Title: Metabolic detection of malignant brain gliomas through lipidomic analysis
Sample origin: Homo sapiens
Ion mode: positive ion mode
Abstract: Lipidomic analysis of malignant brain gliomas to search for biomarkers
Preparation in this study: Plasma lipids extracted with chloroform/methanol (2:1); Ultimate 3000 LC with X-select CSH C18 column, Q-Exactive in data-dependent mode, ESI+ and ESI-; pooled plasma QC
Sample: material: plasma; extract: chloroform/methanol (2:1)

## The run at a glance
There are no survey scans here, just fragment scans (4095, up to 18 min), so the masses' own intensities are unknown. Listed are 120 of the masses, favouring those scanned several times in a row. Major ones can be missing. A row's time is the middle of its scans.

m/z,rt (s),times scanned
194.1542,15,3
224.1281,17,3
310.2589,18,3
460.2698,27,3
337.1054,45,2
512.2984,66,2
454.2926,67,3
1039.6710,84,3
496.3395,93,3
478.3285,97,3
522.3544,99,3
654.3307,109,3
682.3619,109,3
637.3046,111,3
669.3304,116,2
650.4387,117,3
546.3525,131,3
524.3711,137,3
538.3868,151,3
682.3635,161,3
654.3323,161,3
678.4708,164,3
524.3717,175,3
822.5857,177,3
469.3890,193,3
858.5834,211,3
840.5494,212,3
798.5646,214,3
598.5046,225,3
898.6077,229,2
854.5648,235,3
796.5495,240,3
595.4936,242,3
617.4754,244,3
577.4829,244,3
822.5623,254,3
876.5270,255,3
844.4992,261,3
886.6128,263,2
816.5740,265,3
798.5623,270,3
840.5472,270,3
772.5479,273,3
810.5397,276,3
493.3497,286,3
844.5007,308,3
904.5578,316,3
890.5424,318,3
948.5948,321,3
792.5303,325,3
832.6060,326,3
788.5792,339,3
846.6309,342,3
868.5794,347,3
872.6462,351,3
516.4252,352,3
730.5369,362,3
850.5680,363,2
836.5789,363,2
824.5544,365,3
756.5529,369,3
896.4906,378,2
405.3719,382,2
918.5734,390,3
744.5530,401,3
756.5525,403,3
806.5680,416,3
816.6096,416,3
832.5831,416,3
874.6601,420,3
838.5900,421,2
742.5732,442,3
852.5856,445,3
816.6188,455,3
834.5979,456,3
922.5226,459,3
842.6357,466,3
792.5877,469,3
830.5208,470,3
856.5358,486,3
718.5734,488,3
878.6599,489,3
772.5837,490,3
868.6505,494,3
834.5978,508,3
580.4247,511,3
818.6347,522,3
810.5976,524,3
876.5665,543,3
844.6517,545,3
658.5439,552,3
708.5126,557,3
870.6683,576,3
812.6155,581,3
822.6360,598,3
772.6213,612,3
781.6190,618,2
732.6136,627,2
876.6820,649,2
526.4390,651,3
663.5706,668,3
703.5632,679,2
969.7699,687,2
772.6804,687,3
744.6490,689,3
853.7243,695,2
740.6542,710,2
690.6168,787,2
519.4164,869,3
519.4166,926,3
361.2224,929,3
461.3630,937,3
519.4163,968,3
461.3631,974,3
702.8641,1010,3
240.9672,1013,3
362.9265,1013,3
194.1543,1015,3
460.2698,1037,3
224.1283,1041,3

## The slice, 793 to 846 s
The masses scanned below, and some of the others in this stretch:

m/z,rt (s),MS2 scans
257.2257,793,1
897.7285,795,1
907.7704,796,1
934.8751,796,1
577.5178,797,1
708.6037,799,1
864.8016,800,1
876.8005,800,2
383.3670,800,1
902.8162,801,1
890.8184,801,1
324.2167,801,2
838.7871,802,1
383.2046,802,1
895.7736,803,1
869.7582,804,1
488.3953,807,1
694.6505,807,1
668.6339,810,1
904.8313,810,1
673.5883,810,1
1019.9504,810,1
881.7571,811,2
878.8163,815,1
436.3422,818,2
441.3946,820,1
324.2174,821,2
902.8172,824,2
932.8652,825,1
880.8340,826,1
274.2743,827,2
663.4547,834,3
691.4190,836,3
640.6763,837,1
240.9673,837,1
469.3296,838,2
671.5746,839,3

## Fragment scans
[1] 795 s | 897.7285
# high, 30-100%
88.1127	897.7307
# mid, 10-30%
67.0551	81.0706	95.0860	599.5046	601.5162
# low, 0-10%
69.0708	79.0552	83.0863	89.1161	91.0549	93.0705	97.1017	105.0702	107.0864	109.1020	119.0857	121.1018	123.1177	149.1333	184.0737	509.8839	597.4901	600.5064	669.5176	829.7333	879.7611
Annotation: Composition C55H102KO6+; not identified further. Estimated probability 0.92. Class: Glycerolipids. Another ion of the same compound would help confirm this.
Assigned peaks: 67.0551: C5H7+; 69.0708: C5H9+; 79.0552: C6H7+; 81.0706: C6H9+; 83.0863: C6H11+; 91.0549: C7H7+; 93.0705: C7H9+; 95.0860: C7H11+; 97.1017: C7H13+; 105.0702: C8H9+; 107.0864: C8H11+; 109.1020: C8H13+; 119.0857: C9H11+; 121.1018: C9H13+; 123.1177: C9H15+; 149.1333: C11H17+; 597.4901: C34H70KO5+; 599.5046: C39H67O4+; 829.7333: C53H97O6+ (loss of C2H5K); 897.7307: C55H102KO6+ (precursor)

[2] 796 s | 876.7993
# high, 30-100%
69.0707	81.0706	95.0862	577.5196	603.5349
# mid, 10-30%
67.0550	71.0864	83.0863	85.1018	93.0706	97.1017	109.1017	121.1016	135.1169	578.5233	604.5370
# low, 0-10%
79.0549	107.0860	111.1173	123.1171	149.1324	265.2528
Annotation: Level 3: TG 52:2 | C55H102O6 | [M+NH4]+.
Assigned peaks: 67.0550: C5H7+; 69.0707: C5H9+; 71.0864: C5H11+; 79.0549: C6H7+; 81.0706: C6H9+; 83.0863: C6H11+; 85.1018: C6H13+; 93.0706: C7H9+; 95.0862: C7H11+; 97.1017: C7H13+; 107.0860: C8H11+; 109.1017: C8H13+; 111.1173: C8H15+; 121.1016: C9H13+; 123.1171: C9H15+; 135.1169: C10H15+; 149.1324: C11H17+; 265.2528: C18H33O+; 577.5196: C37H69O4+; 603.5349: C39H71O4+

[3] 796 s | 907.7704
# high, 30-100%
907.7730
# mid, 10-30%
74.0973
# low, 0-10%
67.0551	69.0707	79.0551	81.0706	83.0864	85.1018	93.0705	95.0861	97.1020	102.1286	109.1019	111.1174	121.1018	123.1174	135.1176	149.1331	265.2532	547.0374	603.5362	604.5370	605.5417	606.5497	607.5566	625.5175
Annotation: Composition C57H104NaO6+; not identified further. Estimated probability 0.96. Class: Glycerolipids.
Assigned peaks: 67.0551: C5H7+; 69.0707: C5H9+; 79.0551: C6H7+; 81.0706: C6H9+; 83.0864: C6H11+; 85.1018: C6H13+; 93.0705: C7H9+; 95.0861: C7H11+; 97.1020: C7H13+; 109.1019: C8H13+; 111.1174: C8H15+; 121.1018: C9H13+; 123.1174: C9H15+; 135.1176: C10H15+; 149.1331: C11H17+; 265.2532: C18H33O+; 625.5175: C39H70NaO4+; 907.7730: C57H104NaO6+ (precursor)

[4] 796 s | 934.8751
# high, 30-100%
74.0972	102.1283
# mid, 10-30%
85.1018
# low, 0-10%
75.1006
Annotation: Fragments with one fitting formula: 102.1283 C6H16N+, 85.1018 C6H13+, 74.0972 C4H12N+.

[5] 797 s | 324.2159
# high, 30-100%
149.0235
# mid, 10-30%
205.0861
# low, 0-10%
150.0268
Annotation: [M+NH4]+ of C18H26O4; a weak lead is 2-O-(3-methylbutyl) 1-O-pentyl benzene-1,2-dicarboxylate, CCCCCOC(=O)c1ccccc1C(=O)OCCC(C)C or something close to it. Estimated probability 0.51. Class: Benzene and substituted derivatives.
Assigned peaks: 149.0235: C8H5O3+

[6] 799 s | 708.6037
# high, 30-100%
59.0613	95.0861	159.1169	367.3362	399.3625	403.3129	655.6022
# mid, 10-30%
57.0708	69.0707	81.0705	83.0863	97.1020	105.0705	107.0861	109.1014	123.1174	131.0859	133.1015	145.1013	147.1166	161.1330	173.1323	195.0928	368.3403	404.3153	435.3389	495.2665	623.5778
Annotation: Best ion formula, uncertain: C44H83ClNO3+. Estimated probability 0.86.
Assigned peaks: 57.0708: C4H9+; 69.0707: C5H9+; 81.0705: C6H9+; 83.0863: C6H11+; 95.0861: C7H11+; 97.1020: C7H13+; 105.0705: C8H9+; 107.0861: C8H11+; 109.1014: C8H13+; 123.1174: C9H15+; 131.0859: C10H11+; 133.1015: C10H13+; 145.1013: C11H13+; 147.1166: C11H15+; 159.1169: C12H15+; 161.1330: C12H17+; 173.1323: C13H17+; 367.3362: C27H43+; 435.3389: C28H48ClO+

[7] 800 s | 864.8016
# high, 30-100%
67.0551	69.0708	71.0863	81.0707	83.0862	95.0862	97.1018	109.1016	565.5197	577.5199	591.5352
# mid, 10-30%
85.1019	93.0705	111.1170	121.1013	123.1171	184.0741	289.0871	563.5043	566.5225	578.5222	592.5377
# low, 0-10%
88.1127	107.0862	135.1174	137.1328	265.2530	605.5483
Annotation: Lipid: TG 51:1 (C54H102O6, [M+NH4]+).
Assigned peaks: 67.0551: C5H7+; 69.0708: C5H9+; 71.0863: C5H11+; 81.0707: C6H9+; 83.0862: C6H11+; 85.1019: C6H13+; 88.1127: C5H14N+; 93.0705: C7H9+; 95.0862: C7H11+; 97.1018: C7H13+; 107.0862: C8H11+; 109.1016: C8H13+; 111.1170: C8H15+; 121.1013: C9H13+; 123.1171: C9H15+; 135.1174: C10H15+; 137.1328: C10H17+; 265.2530: C18H33O+; 563.5043: C36H67O4+; 565.5197: C36H69O4+; 577.5199: C37H69O4+; 591.5352: C38H71O4+

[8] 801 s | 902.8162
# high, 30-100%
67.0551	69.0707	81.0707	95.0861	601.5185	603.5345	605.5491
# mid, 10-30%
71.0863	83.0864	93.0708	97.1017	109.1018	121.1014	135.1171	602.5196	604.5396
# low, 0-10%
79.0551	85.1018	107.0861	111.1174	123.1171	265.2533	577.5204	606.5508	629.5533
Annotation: triacylglycerol; TG 54:3; C57H104O6; [M+NH4]+.
Assigned peaks: 67.0551: C5H7+; 69.0707: C5H9+; 71.0863: C5H11+; 79.0551: C6H7+; 81.0707: C6H9+; 83.0864: C6H11+; 85.1018: C6H13+; 93.0708: C7H9+; 95.0861: C7H11+; 97.1017: C7H13+; 107.0861: C8H11+; 109.1018: C8H13+; 111.1174: C8H15+; 121.1014: C9H13+; 123.1171: C9H15+; 135.1171: C10H15+; 265.2533: C18H33O+; 577.5204: C37H69O4+; 601.5185: C39H69O4+; 603.5345: C39H71O4+; 629.5533: C41H73O4+

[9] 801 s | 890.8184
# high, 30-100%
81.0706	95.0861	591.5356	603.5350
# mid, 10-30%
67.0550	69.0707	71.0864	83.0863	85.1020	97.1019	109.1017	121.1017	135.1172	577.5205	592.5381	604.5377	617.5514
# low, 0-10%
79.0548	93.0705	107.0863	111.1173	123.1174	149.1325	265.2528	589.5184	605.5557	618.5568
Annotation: [M+NH4]+ of TG 53:2, C56H104O6 (rule-based lipid annotation). Only the total of carbons and double bonds is known.
Assigned peaks: 67.0550: C5H7+; 69.0707: C5H9+; 71.0864: C5H11+; 79.0548: C6H7+; 81.0706: C6H9+; 83.0863: C6H11+; 85.1020: C6H13+; 93.0705: C7H9+; 95.0861: C7H11+; 97.1019: C7H13+; 107.0863: C8H11+; 109.1017: C8H13+; 111.1173: C8H15+; 121.1017: C9H13+; 123.1174: C9H15+; 135.1172: C10H15+; 149.1325: C11H17+; 265.2528: C18H33O+; 577.5205: C37H69O4+; 589.5184: C38H69O4+; 591.5356: C38H71O4+; 603.5350: C39H71O4+; 605.5557: C39H73O4+; 617.5514: C40H73O4+

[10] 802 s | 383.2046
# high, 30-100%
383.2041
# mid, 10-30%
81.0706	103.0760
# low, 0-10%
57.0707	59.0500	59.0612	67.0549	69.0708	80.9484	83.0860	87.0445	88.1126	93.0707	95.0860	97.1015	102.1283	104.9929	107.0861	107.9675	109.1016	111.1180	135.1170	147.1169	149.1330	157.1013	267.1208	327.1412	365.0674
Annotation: Likely Tributyl citrate, CCCCOC(=O)CC(O)(CC(=O)OCCCC)C(=O)OCCCC or a close isomer (C18H32O7, [M+Na]+). Estimated probability 0.83.
Assigned peaks: 57.0707: C4H9+; 59.0500: C3H7O+; 67.0549: C5H7+; 69.0708: C5H9+; 81.0706: C6H9+; 83.0860: C6H11+; 87.0445: C4H7O2+; 93.0707: C7H9+; 95.0860: C7H11+; 97.1015: C7H13+; 103.0760: C5H11O2+; 107.0861: C8H11+; 109.1016: C8H13+; 111.1180: C8H15+; 135.1170: C10H15+; 147.1169: C11H15+; 149.1330: C11H17+; 157.1013: C12H13+; 267.1208: C12H20NaO5+ (loss of C6H12O2); 327.1412: C14H24NaO7+ (loss of C4H8); 383.2041: C18H32NaO7+ (precursor)
Possible structures for C18H32O7 [M+Na]+ (probability): Tributyl citrate, CCCCOC(=O)CC(O)(CC(=O)OCCCC)C(=O)OCCCC, p=0.38; none of these, p=0.62

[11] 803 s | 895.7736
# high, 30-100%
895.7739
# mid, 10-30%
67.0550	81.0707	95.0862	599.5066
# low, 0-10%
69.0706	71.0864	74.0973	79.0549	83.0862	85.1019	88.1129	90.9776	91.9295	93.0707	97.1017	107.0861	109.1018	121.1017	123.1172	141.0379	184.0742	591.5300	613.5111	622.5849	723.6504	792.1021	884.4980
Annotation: Appears at about the same time as scan 9, and the two masses fit one molecule, C56H104O6, as [M+NH4]+ there and [M+Na]+ here. That would make the ion C56H104NaO6+.
Assigned peaks: 67.0550: C5H7+; 69.0706: C5H9+; 71.0864: C5H11+; 79.0549: C6H7+; 81.0707: C6H9+; 83.0862: C6H11+; 85.1019: C6H13+; 93.0707: C7H9+; 95.0862: C7H11+; 97.1017: C7H13+; 107.0861: C8H11+; 109.1018: C8H13+; 121.1017: C9H13+; 123.1172: C9H15+; 895.7739: C56H104NaO6+ (precursor)

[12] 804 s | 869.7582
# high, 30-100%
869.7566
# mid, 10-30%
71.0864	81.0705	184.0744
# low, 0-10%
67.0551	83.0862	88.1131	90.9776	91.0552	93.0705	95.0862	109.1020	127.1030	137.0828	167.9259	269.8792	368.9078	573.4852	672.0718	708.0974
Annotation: Elutes with scan 7, and the two masses fit one molecule, C54H102O6, as [M+NH4]+ there and [M+Na]+ here. Without that clue: Fragments with one fitting formula: 109.1020 C8H13+, 95.0862 C7H11+, 93.0705 C7H9+, 91.0552 C7H7+, 88.1131 C5H14N+, 83.0862 C6H11+, 81.0705 C6H9+, 71.0864 C5H11+, 67.0551 C5H7+. Possible markers: 91.0552 (benzyl or tropylium).

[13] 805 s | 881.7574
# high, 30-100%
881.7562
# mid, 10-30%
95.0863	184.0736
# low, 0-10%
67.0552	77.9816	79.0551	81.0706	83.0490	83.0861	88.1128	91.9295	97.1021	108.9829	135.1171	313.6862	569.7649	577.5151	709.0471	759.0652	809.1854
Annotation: Fragments with one fitting formula: 135.1171 C10H15+, 97.1021 C7H13+, 95.0863 C7H11+, 88.1128 C5H14N+, 83.0861 C6H11+, 81.0706 C6H9+, 79.0551 C6H7+, 67.0552 C5H7+.

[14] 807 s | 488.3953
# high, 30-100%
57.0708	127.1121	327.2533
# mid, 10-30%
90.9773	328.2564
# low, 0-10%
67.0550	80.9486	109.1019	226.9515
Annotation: Best ion formula, uncertain: C27H54NO6+.
Assigned peaks: 57.0708: C4H9+; 67.0550: C5H7+; 109.1019: C8H13+; 127.1121: C8H15O+; 327.2533: C19H35O4+ (loss of C8H19NO2)

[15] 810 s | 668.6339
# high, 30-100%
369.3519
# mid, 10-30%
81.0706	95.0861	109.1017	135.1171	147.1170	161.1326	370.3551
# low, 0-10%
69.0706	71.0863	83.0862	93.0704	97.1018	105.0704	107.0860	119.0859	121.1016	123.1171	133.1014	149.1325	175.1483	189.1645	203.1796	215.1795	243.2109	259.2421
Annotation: [M+NH4]+ of CE 18:1, C45H78O2 (rule-based lipid annotation). The chain is known only by its carbons and double bonds.
Assigned peaks: 69.0706: C5H9+; 71.0863: C5H11+; 81.0706: C6H9+; 83.0862: C6H11+; 93.0704: C7H9+; 95.0861: C7H11+; 97.1018: C7H13+; 105.0704: C8H9+; 107.0860: C8H11+; 109.1017: C8H13+; 119.0859: C9H11+; 121.1016: C9H13+; 123.1171: C9H15+; 133.1014: C10H13+; 135.1171: C10H15+; 147.1170: C11H15+; 149.1325: C11H17+; 161.1326: C12H17+; 175.1483: C13H19+; 189.1645: C14H21+; 203.1796: C15H23+; 215.1795: C16H23+; 243.2109: C18H27+; 259.2421: C19H31+; 369.3519: C27H45+

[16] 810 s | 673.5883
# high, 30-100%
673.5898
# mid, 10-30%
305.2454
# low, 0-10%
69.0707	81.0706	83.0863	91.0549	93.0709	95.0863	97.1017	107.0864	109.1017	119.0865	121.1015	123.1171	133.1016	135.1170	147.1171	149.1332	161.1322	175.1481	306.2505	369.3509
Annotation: Appears at about the same time as scan 15, and together they fit one molecule, C45H78O2, as [M+NH4]+ there and [M+Na]+ here. So this ion is probably C45H78NaO2+.
Assigned peaks: 69.0707: C5H9+; 81.0706: C6H9+; 83.0863: C6H11+; 91.0549: C7H7+; 93.0709: C7H9+; 95.0863: C7H11+; 97.1017: C7H13+; 107.0864: C8H11+; 109.1017: C8H13+; 119.0865: C9H11+; 121.1015: C9H13+; 123.1171: C9H15+; 133.1016: C10H13+; 135.1170: C10H15+; 147.1171: C11H15+; 149.1332: C11H17+; 161.1322: C12H17+; 175.1481: C13H19+; 305.2454: C18H34NaO2+; 673.5898: C45H78NaO2+ (precursor)

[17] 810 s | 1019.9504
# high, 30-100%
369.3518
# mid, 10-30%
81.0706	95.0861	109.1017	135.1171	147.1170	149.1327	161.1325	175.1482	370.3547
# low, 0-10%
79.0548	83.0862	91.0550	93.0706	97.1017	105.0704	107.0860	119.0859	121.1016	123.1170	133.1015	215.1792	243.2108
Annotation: Fragments with one fitting formula: 161.1325 C12H17+, 149.1327 C11H17+, 147.1170 C11H15+, 135.1171 C10H15+, 133.1015 C10H13+, 123.1170 C9H15+, 121.1016 C9H13+, 119.0859 C9H11+, 109.1017 C8H13+, 107.0860 C8H11+, 105.0704 C8H9+, 97.1017 C7H13+, 95.0861 C7H11+, 93.0706 C7H9+, 83.0862 C6H11+, 81.0706 C6H9+.

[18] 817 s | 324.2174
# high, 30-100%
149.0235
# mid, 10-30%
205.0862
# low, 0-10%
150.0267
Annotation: [M+NH4]+ of C18H26O4; a weak lead is 2-O-(3-methylbutyl) 1-O-pentyl benzene-1,2-dicarboxylate, CCCCCOC(=O)c1ccccc1C(=O)OCCC(C)C or something close to it. Estimated probability 0.51. Class: Benzene and substituted derivatives.
Assigned peaks: 149.0235: C8H5O3+

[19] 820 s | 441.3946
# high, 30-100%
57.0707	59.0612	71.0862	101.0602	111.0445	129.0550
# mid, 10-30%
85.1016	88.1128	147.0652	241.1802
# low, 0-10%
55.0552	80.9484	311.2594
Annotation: Likely formula C27H52O4 ([M+H]+, ion C27H53O4+). Estimated probability 0.90. Class: Fatty Acyls.
Assigned peaks: 55.0552: C4H7+; 57.0707: C4H9+; 71.0862: C5H11+; 85.1016: C6H13+; 101.0602: C5H9O2+; 111.0445: C6H7O2+; 129.0550: C6H9O3+; 147.0652: C6H11O4+; 241.1802: C14H25O3+; 311.2594: C19H35O3+ (loss of C8H18O)
Possible structures for C27H52O4 [M+H]+ (probability): CCCCCCCCCCCCCOC(=O)CCCCC(=O)OCCCCCCCC (in silico), p=0.14; none of these, p=0.86

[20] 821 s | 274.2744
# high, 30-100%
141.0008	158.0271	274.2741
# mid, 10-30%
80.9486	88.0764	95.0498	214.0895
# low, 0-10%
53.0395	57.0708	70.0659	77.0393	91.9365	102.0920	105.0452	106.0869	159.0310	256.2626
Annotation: Composition C16H36NO2+; not identified further. Much of the strong signal is not assigned to this ion.

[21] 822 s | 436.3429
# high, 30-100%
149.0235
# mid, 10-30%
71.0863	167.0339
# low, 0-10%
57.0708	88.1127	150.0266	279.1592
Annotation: Likely formula C26H42O4 ([M+NH4]+, ion C26H46NO4+). Estimated probability 0.92. Class: Benzene and substituted derivatives.
Assigned peaks: 57.0708: C4H9+; 71.0863: C5H11+; 149.0235: C8H5O3+; 167.0339: C8H7O4+; 279.1592: C16H23O4+ (loss of C10H23N)
Possible structures for C26H42O4 [M+NH4]+ (probability): Dinonyl phthalate, CCCCCCCCCOC(=O)c1ccccc1C(=O)OCCCCCCCCC, p=0.11; Octyl decyl phthalate, CCCCCCCCCCOC(=O)c1ccccc1C(=O)OCCCCCCCC, p=0.05; 1-O-heptyl 2-O-undecyl benzene-1,2-dicarboxylate, CCCCCCCCCCCOC(=O)c1ccccc1C(=O)OCCCCCCC, p=0.04; bis(2-ethylheptyl) benzene-1,2-dicarboxylate, CCCCCC(CC)COC(=O)c1ccccc1C(=O)OCC(CC)CCCCC, p=0.03; none of these, p=0.77

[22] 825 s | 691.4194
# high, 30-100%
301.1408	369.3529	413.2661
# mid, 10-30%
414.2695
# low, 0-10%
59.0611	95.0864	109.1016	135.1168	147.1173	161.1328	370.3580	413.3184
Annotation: Best ion formula, uncertain: C40H60NaO8+. Estimated probability 0.68.
Assigned peaks: 95.0864: C7H11+; 109.1016: C8H13+; 135.1168: C10H15+; 147.1173: C11H15+; 161.1328: C12H17+; 301.1408: C16H22NaO4+; 413.2661: C24H38NaO4+

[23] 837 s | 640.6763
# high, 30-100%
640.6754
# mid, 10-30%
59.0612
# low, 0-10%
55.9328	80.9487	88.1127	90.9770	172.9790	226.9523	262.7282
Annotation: Reads as inorganic or metal-containing ion. Estimated probability 0.65.

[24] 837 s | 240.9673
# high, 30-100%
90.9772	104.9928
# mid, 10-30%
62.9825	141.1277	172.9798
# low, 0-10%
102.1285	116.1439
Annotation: Likely salt cluster ion: C4H5O6Na4+. Estimated probability 0.97.

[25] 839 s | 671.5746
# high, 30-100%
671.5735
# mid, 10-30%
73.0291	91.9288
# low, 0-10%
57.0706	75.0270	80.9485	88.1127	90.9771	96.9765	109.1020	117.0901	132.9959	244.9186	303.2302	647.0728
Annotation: Composition C45H76NaO2+; not identified further. A better scan would help confirm this.

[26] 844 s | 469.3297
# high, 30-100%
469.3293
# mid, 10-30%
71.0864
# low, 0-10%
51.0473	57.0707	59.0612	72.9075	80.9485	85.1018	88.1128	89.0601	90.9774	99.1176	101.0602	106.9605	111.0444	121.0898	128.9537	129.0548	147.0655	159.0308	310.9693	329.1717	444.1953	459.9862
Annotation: Best ion formula, uncertain: C28H46NaO4+. Another ion of the same compound would help confirm this. Estimated probability 0.66.
Assigned peaks: 57.0707: C4H9+; 71.0864: C5H11+; 85.1018: C6H13+; 99.1176: C7H15+; 101.0602: C5H9O2+; 111.0444: C6H7O2+; 129.0548: C6H9O3+; 147.0655: C6H11O4+; 329.1717: C18H26NaO4+ (loss of C10H20); 469.3293: C28H46NaO4+ (precursor)

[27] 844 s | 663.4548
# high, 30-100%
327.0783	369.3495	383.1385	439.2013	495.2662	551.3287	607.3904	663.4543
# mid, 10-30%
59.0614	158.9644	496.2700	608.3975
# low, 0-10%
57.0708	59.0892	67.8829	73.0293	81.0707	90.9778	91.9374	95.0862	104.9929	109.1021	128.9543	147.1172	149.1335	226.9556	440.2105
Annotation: Likely Tris(2,4-di-tert-butylphenyl)phosphate, CC(C)(C)c1ccc(OP(=O)(Oc2ccc(C(C)(C)C)cc2C(C)(C)C)Oc2ccc(C(C)(C)C)cc2C(C)(C)C)c(C(C)(C)C)c1 or a close isomer (C42H63O4P, [M+H]+). Estimated probability 0.75. Class: Organic phosphoric acids and derivatives.
Assigned peaks: 57.0708: C4H9+; 81.0707: C6H9+; 95.0862: C7H11+; 109.1021: C8H13+; 147.1172: C11H15+; 149.1335: C11H17+; 327.0783: C18H16O4P+; 495.2662: C30H40O4P+ (loss of C12H24); 551.3287: C34H48O4P+ (loss of C8H16); 607.3904: C38H56O4P+ (loss of C4H8); 663.4543: C42H64O4P+ (precursor)
Possible structures for C42H63O4P [M+H]+ (probability): Tris(2,4-di-tert-butylphenyl)phosphate, CC(C)(C)c1ccc(OP(=O)(Oc2ccc(C(C)(C)C)cc2C(C)(C)C)Oc2ccc(C(C)(C)C)cc2C(C)(C)C)c(C(C)(C)C)c1, p=0.29; tris(3,5-ditert-butylphenyl) phosphate, CC(C)(C)c1cc(OP(=O)(Oc2cc(C(C)(C)C)cc(C(C)(C)C)c2)Oc2cc(C(C)(C)C)cc(C(C)(C)C)c2)cc(C(C)(C)C)c1, p=0.05; tris[2-(2,4,4-trimethylpentan-2-yl)phenyl] phosphate, CC(C)(C)CC(C)(C)c1ccccc1OP(=O)(Oc1ccccc1C(C)(C)CC(C)(C)C)Oc1ccccc1C(C)(C)CC(C)(C)C, p=0.05; none of these, p=0.61

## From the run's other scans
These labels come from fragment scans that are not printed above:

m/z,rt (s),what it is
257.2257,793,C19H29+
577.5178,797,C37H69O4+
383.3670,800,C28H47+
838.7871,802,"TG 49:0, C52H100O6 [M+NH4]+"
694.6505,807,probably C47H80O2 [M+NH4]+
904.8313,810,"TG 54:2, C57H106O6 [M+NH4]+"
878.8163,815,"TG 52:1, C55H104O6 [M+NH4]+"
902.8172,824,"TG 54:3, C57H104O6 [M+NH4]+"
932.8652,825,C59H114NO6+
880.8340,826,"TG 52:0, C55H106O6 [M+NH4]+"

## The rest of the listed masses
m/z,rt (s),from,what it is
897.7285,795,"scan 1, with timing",probably [M+K]+ of the molecule that gives 876.8005 (TG 52:2)
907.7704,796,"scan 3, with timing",probably [M+Na]+ of the molecule that gives 902.8162 (TG 54:3)
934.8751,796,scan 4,no label
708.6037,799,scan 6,tentatively C44H83ClNO3+
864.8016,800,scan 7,"TG 51:1, C54H102O6 [M+NH4]+"
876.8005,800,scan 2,"TG 52:2, C55H102O6 [M+NH4]+"
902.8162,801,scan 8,"TG 54:3, C57H104O6 [M+NH4]+"
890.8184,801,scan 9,"TG 53:2, C56H104O6 [M+NH4]+"
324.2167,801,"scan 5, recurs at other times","tentatively 2-O-(3-methylbutyl) 1-O-pentyl benzene-1,2-dicarboxylate or an isomer, C18H26O4 [M+NH4]+, usually a lab contaminant (perhaps background, or a peak's tail)"
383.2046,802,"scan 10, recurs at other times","likely Tributyl citrate or an isomer, C18H32O7 [M+Na]+, usually a lab contaminant (perhaps background, or a peak's tail)"
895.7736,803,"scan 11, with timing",probably [M+Na]+ of the molecule that gives 890.8184 (TG 53:2)
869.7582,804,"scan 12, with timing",probably [M+Na]+ of the molecule that gives 864.8016 (TG 51:1)
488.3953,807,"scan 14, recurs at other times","tentatively C27H54NO6+ (perhaps background, or a peak's tail)"
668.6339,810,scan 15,"CE 18:1, C45H78O2 [M+NH4]+"
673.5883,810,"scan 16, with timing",probably [M+Na]+ of the molecule that gives 668.6339 (CE 18:1)
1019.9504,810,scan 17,no label
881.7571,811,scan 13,no label
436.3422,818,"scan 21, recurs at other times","probably C26H42O4 [M+NH4]+ (perhaps background, or a peak's tail)"
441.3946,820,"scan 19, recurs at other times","probably C27H52O4 [M+H]+ (perhaps background, or a peak's tail)"
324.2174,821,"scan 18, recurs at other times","tentatively 2-O-(3-methylbutyl) 1-O-pentyl benzene-1,2-dicarboxylate or an isomer, C18H26O4 [M+NH4]+, usually a lab contaminant (perhaps background, or a peak's tail)"
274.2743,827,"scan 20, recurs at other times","probably C16H36NO2+ (the spectrum may be mixed) (perhaps background, or a peak's tail)"
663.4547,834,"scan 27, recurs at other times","likely Tris(2,4-di-tert-butylphenyl)phosphate or an isomer, C42H63O4P [M+H]+, usually a lab contaminant (perhaps background, or a peak's tail)"
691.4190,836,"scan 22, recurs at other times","tentatively C40H60NaO8+ (perhaps background, or a peak's tail)"
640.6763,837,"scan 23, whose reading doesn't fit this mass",no label
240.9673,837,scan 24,probably a salt cluster ion
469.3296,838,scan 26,tentatively C28H46NaO4+
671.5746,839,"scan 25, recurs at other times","probably C45H76NaO2+ (perhaps background, or a peak's tail)"

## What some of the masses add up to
- At 800 s, 2 masses probably come from one molecule, TG 51:1 (C54H102O6): 864.8016 [M+NH4]+ and 869.7582 [M+Na]+.
- At 800 s, 2 masses probably come from one molecule, TG 52:2 (C55H102O6): 876.8005 [M+NH4]+ and 897.7285 [M+K]+.
- At 801 s, 2 masses probably come from one molecule, TG 54:3 (C57H104O6): 902.8162 [M+NH4]+ and 907.7704 [M+Na]+.
- At 801 s, 2 masses probably come from one molecule, TG 53:2 (C56H104O6): 890.8184 [M+NH4]+ and 895.7736 [M+Na]+.
- At 810 s, 2 masses probably come from one molecule, CE 18:1 (C45H78O2): 668.6339 [M+NH4]+ and 673.5883 [M+Na]+.